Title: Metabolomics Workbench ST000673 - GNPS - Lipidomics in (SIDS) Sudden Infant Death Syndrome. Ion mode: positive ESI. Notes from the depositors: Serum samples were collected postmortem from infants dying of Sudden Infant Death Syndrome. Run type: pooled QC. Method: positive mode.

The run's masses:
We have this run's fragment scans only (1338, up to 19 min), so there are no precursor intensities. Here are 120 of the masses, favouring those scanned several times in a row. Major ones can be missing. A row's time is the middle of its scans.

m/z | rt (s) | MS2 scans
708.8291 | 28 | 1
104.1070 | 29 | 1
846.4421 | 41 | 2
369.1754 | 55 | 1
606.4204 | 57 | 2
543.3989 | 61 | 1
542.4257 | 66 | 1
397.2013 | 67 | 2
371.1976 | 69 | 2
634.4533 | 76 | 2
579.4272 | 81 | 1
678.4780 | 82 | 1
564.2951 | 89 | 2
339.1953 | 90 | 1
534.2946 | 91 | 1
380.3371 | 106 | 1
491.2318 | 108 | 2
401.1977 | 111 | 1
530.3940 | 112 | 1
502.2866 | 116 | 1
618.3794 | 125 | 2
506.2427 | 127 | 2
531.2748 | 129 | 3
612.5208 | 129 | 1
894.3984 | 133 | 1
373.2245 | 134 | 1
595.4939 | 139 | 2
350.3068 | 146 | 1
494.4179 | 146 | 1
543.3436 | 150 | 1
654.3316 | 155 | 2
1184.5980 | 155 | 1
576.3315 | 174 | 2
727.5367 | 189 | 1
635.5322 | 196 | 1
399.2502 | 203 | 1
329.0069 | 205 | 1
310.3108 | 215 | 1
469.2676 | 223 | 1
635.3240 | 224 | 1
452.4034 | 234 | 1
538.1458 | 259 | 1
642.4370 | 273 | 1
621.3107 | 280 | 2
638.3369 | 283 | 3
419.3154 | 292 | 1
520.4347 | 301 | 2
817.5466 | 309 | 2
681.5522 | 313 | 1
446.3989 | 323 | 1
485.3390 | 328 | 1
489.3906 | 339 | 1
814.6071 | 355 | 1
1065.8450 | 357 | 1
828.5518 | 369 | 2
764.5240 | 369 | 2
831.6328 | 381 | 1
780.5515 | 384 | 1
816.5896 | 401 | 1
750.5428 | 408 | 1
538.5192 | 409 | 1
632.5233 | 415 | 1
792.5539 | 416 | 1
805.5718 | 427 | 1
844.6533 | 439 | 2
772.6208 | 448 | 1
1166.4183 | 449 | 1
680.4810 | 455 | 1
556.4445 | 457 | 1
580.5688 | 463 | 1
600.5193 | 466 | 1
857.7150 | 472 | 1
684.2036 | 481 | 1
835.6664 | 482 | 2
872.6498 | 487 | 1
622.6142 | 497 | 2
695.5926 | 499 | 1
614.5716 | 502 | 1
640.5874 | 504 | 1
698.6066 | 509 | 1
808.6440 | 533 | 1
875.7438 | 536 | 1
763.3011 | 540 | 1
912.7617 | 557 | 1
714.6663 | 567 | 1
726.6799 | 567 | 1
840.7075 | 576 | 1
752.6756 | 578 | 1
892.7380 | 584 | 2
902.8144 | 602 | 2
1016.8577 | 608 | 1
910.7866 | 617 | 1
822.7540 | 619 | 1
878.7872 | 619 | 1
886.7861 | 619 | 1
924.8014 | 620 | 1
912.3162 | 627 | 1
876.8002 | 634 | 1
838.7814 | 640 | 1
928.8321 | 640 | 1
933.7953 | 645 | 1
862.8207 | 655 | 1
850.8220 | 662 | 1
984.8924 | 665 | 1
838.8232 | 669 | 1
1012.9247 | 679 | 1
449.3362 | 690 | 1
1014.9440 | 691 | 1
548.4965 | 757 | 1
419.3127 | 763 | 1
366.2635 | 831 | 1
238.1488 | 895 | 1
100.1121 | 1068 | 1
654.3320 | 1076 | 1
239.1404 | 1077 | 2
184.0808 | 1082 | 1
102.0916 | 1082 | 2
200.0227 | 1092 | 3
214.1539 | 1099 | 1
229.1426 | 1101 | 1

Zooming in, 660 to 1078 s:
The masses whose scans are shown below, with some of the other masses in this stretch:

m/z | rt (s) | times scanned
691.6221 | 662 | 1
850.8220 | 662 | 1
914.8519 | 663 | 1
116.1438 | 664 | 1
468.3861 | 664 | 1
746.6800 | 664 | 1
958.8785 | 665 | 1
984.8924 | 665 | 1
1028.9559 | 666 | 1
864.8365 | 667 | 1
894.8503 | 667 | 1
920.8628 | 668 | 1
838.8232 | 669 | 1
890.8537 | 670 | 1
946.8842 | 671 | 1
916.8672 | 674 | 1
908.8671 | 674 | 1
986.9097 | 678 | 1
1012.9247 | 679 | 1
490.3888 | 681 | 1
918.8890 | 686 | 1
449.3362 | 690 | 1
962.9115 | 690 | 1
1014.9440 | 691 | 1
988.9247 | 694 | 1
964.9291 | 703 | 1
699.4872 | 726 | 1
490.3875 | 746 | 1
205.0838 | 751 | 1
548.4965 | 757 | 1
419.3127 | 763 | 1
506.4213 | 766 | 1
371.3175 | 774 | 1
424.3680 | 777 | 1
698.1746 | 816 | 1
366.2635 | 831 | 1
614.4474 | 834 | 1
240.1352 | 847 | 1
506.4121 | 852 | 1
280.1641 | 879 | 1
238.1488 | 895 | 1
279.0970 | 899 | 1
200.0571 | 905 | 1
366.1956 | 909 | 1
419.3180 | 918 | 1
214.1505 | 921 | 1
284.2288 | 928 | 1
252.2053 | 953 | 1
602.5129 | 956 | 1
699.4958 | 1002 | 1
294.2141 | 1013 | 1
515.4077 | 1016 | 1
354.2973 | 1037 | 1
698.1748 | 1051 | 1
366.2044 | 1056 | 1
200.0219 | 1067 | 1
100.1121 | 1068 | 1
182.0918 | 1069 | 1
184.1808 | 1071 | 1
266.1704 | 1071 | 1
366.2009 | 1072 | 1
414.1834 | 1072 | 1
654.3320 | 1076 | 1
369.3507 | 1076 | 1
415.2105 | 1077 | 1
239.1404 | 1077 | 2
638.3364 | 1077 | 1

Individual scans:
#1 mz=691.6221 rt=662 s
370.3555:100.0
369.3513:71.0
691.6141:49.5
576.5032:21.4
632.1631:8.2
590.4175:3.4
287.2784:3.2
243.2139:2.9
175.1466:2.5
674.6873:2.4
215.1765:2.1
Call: Tentative composition C47H80NO2+. The selected precursor is its M+1 isotope peak.

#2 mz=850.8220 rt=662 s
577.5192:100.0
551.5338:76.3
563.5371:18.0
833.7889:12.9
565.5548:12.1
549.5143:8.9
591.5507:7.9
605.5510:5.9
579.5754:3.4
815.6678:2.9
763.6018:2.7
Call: Composition C54H108NO5+; not identified further.

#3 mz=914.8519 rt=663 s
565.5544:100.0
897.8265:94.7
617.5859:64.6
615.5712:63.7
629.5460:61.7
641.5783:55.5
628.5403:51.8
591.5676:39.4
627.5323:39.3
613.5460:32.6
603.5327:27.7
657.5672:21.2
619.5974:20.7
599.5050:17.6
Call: Composition C59H112NO5+; not identified further. Another ion of the same compound would help confirm this.
Annotated peaks:
- 897.8265: C59H109O5+ (NH3 lost)
- 657.5672: C42H75NO4+•
- 641.5783: C42H75NO3+•
- 628.5403: C41H72O4+•
- 617.5859: C41H77O3+
- 615.5712: C41H75O3+
- 613.5460: C40H71NO3+•
- 603.5327: C39H71O4+
- 565.5544: C37H73O3+

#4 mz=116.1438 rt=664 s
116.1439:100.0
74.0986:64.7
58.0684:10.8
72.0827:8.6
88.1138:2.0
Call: Tentative composition C7H18N+. A better scan would help confirm this.

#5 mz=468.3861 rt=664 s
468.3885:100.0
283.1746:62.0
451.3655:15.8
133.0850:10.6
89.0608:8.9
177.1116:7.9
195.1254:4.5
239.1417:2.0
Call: [M+NH4]+ of C24H50O7; a weak lead is Hexaethylene glycol monododecyl ether, CCCCCCCCCCCCOCCOCCOCCOCCOCCOCCO or something close to it. Likely class: Organooxygen compounds.
Annotated peaks:
- 468.3885: precursor
- 451.3655: C24H51O7+ (NH3 lost)
- 283.1746: C12H27O7+ (C12H27N lost)
Chance of each structure for C24H50O7 [M+NH4]+:
- Hexaethylene glycol monododecyl ether, CCCCCCCCCCCCOCCOCCOCCOCCOCCOCCO: 0.27
- CCCCCCCCCCC(C)OCCOCCOCCOCCOCCOCCO (in silico): 0.04
- CCCCCCCC(CCCC)OCCOCCOCCOCCOCCOCCO: 0.03
- something else: 0.66

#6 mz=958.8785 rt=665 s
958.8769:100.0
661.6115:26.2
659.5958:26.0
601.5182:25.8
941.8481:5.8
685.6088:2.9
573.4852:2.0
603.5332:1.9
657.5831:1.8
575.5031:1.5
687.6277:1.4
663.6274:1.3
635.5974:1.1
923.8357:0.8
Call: Composition C61H116NO6+; not identified further. Likely class: Glycerolipids.
Annotated peaks:
- 958.8769: precursor
- 687.6277: C45H83O4+
- 663.6274: C43H83O4+
- 661.6115: C43H81O4+
- 659.5958: C43H79O4+
- 657.5831: C43H77O4+
- 635.5974: C41H79O4+
- 603.5332: C39H71O4+
- 601.5182: C39H69O4+
- 575.5031: C37H67O4+

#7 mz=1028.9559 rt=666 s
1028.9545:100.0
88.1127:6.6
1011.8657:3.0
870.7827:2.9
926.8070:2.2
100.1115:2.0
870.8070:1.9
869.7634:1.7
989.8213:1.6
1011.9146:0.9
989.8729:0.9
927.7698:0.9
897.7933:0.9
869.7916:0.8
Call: Small ions: 100.1115 C6H14N+, 88.1127 C5H14N+.

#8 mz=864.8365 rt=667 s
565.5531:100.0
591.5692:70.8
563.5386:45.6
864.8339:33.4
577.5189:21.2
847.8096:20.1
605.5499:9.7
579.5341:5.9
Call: Composition C55H110NO5+; not identified further. Likely class: Glycerolipids.
Annotated peaks:
- 864.8339: precursor
- 847.8096: C55H107O5+ (NH3 lost)
- 591.5692: C39H75O3+
- 579.5341: C37H71O4+
- 563.5386: C37H71O3+

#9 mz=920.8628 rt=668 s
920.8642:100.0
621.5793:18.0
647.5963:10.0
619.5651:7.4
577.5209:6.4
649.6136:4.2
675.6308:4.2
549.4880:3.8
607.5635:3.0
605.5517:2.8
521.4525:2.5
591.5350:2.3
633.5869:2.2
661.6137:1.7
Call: triacylglycerol; TG 55:1; C58H110O6; [M+NH4]+.
Annotated peaks:
- 920.8642: precursor
- 675.6308: C44H83O4+
- 661.6137: C43H81O4+
- 649.6136: C42H81O4+
- 647.5963: C42H79O4+
- 619.5651: C40H75O4+
- 605.5517: C39H73O4+
- 591.5350: C38H71O4+
- 577.5209: C37H69O4+
- 549.4880: C35H65O4+

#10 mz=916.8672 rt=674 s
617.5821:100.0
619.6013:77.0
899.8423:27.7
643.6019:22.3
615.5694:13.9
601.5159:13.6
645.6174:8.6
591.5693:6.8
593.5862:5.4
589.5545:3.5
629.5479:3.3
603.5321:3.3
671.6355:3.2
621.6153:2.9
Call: Tentative composition C59H114NO5+. Likely class: Glycerolipids.
Annotated peaks:
- 899.8423: C59H111O5+ (NH3 lost)
- 645.6174: C43H81O3+
- 643.6019: C43H79O3+
- 619.6013: C41H79O3+
- 615.5694: C41H75O3+
- 593.5862: C39H77O3+
- 591.5693: C39H75O3+

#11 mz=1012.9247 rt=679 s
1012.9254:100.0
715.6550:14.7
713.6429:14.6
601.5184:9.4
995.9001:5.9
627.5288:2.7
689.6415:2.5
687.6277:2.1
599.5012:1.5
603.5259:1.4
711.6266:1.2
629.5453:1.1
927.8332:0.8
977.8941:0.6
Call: Composition C65H122NO6+; not identified further. Likely class: Glycerolipids.
Annotated peaks:
- 1012.9254: precursor
- 995.9001: C65H119O6+ (NH3 lost)
- 977.8941: C65H117O5+ (H2O + NH3 lost)
- 713.6429: C47H85O4+
- 711.6266: C47H83O4+
- 687.6277: C45H83O4+
- 601.5184: C39H69O4+

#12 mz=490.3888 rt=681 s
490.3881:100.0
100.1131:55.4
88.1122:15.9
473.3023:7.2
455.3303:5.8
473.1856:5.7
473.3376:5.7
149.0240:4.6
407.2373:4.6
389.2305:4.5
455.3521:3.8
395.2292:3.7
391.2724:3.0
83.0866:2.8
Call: Formula candidates: C30H52NO4+ 0.66. The first would be C30H51NO4 as [M+H]+. Assuming C30H52NO4+: peaks explained: 455.3521 C30H47O3+, 149.0240 C8H5O3+, 100.1131 C6H14N+, 88.1122 C5H14N+, 83.0866 C6H11+.

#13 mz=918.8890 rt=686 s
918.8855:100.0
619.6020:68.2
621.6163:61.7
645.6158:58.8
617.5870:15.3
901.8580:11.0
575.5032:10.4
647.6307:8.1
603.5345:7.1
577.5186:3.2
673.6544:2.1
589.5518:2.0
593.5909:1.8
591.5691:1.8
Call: Tentative composition C59H116NO5+.
Annotated peaks:
- 918.8855: precursor
- 901.8580: C59H113O5+ (NH3 lost)
- 645.6158: C43H81O3+
- 621.6163: C41H81O3+
- 619.6020: C41H79O3+
- 617.5870: C41H77O3+
- 577.5186: C37H69O4+

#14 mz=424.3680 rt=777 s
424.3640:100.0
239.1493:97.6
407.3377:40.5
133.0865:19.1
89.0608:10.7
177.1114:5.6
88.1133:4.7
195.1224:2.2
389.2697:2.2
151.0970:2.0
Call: Small ions: 133.0865 C6H13O3+, 89.0608 C4H9O2+. Often a marker: 133.0865 (polyethylene glycol unit); isomers are possible.

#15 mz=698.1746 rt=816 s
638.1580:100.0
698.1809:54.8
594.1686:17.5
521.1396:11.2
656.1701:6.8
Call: Precursor loses C2H4O2 to 638.1580. Formula candidates: C26H36NO21+ 0.11; C24H37NNaO21+ 0.10.

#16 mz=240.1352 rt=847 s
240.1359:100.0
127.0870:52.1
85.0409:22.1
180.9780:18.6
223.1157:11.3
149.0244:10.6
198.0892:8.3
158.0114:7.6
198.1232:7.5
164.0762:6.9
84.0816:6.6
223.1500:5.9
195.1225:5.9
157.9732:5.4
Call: Precursor loses C3H6 to 198.0892. Small ions: 127.0870 C6H11N2O+, 84.0816 C5H10N+.

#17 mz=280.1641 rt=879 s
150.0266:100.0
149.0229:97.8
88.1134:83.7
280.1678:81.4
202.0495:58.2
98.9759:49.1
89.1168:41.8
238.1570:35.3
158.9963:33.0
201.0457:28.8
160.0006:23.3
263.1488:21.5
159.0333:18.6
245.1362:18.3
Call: Unknown.

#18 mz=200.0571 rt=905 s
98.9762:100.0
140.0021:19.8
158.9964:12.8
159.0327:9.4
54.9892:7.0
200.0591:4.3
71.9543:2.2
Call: Likely calcium adduct ion: CaC5H15NO3Na+.

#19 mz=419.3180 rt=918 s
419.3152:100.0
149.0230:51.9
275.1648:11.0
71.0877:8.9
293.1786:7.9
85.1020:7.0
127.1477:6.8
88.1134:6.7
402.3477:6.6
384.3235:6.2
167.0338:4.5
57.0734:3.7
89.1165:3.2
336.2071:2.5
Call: Small ions: 127.1477 C9H19+, 85.1020 C6H13+.

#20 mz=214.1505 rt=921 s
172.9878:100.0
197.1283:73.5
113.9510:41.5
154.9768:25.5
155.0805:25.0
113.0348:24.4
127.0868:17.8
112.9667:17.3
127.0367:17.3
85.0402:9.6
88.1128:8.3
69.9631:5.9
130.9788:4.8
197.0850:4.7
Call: No confident match or formula.

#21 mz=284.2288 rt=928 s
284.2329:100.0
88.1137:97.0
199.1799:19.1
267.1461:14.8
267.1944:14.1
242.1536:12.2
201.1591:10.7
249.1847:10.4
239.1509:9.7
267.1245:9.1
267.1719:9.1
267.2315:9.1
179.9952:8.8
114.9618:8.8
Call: Not annotated.

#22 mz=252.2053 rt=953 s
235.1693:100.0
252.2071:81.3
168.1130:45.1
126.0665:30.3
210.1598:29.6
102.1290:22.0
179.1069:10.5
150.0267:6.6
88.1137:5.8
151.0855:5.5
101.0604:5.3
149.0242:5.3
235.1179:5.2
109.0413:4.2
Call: Precursor loses C3H6 to 210.1598. Small ions: 168.1130 C8H14N3O+.

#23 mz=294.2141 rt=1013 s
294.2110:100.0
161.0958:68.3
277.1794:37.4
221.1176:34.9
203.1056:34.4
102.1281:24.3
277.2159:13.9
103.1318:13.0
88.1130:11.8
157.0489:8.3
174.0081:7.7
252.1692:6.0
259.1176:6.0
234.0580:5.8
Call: Small ions: 102.1281 C6H16N+, 88.1130 C5H14N+.

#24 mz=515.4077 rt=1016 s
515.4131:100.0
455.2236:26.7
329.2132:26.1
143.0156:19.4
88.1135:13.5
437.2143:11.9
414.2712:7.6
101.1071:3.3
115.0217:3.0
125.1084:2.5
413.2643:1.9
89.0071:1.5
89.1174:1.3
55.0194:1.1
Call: Small ions: 125.1084 C7H13N2+, 101.1071 C5H13N2+.

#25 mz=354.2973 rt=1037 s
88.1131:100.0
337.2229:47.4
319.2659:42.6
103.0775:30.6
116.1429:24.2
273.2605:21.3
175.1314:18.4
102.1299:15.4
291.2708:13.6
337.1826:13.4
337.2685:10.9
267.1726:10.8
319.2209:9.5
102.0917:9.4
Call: Small ions: 116.1429 C7H18N+, 102.0917 C5H12NO+, 88.1131 C5H14N+.

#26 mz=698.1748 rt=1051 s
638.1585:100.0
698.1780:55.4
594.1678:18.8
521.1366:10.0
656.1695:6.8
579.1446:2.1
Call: Formula candidates: C26H36NO21+ 0.16; C24H37NNaO21+ 0.14.

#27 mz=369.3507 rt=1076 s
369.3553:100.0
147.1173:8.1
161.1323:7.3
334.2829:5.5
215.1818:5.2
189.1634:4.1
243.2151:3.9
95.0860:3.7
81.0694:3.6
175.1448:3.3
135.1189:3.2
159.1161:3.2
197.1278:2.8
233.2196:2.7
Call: Small ions: 161.1323 C12H17+, 147.1173 C11H15+, 95.0860 C7H11+, 81.0694 C6H9+.

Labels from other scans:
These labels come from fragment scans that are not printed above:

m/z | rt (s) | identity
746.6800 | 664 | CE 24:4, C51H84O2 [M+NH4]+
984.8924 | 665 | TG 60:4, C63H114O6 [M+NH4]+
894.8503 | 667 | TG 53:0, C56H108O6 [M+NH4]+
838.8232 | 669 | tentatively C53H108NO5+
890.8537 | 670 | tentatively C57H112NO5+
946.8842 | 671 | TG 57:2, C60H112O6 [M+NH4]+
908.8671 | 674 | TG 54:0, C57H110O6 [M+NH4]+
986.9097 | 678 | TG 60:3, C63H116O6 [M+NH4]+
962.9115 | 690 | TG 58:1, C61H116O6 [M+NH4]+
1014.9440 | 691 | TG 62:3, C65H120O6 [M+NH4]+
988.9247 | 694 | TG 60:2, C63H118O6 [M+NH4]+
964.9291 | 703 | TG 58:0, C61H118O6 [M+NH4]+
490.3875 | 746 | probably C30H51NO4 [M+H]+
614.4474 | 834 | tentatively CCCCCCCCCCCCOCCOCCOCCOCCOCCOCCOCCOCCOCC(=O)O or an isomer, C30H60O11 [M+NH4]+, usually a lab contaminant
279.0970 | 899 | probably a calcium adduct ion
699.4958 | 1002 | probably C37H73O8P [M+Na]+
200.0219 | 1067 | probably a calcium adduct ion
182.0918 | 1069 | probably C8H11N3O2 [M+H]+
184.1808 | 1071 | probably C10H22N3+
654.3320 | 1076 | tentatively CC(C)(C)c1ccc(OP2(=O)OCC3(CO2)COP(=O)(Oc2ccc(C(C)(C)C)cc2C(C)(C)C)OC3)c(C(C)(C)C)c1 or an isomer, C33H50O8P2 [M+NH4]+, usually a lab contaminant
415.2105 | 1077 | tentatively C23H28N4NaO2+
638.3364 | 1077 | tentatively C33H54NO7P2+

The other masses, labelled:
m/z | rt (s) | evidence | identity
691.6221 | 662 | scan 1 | perhaps an isotope peak of C47H80NO2+
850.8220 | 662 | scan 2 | probably C54H108NO5+
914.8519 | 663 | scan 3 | probably C59H112NO5+
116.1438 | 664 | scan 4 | tentatively C7H18N+
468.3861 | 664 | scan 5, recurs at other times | tentatively Hexaethylene glycol monododecyl ether or an isomer, C24H50O7 [M+NH4]+, usually a lab contaminant (perhaps background, or a peak's tail)
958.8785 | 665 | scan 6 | C61H116NO6+
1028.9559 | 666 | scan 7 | unknown
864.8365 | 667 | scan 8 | C55H110NO5+
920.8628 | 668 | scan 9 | TG 55:1, C58H110O6 [M+NH4]+
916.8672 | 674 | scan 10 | tentatively C59H114NO5+
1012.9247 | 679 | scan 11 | C65H122NO6+
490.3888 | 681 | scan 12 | unknown
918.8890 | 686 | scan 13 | tentatively C59H116NO5+
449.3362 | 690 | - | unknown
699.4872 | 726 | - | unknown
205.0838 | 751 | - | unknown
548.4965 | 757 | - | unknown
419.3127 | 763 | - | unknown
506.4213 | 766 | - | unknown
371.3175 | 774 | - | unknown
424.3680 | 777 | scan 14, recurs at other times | unknown (perhaps background, or a peak's tail)
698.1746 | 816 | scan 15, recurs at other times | unknown (perhaps background, or a peak's tail)
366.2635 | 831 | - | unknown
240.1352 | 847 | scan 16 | unknown
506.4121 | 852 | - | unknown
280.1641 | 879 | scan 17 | unknown
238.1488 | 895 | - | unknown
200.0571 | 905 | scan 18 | probably a calcium adduct ion
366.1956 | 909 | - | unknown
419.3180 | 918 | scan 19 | unknown
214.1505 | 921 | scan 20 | unknown
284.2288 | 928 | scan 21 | unknown
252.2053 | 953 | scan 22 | unknown
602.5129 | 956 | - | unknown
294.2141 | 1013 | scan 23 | unknown
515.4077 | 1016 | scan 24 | unknown
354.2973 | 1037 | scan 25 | unknown
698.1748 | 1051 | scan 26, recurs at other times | unknown (perhaps background, or a peak's tail)
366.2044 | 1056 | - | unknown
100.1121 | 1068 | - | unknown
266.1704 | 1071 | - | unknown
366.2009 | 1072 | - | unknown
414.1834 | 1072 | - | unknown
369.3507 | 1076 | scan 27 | unknown
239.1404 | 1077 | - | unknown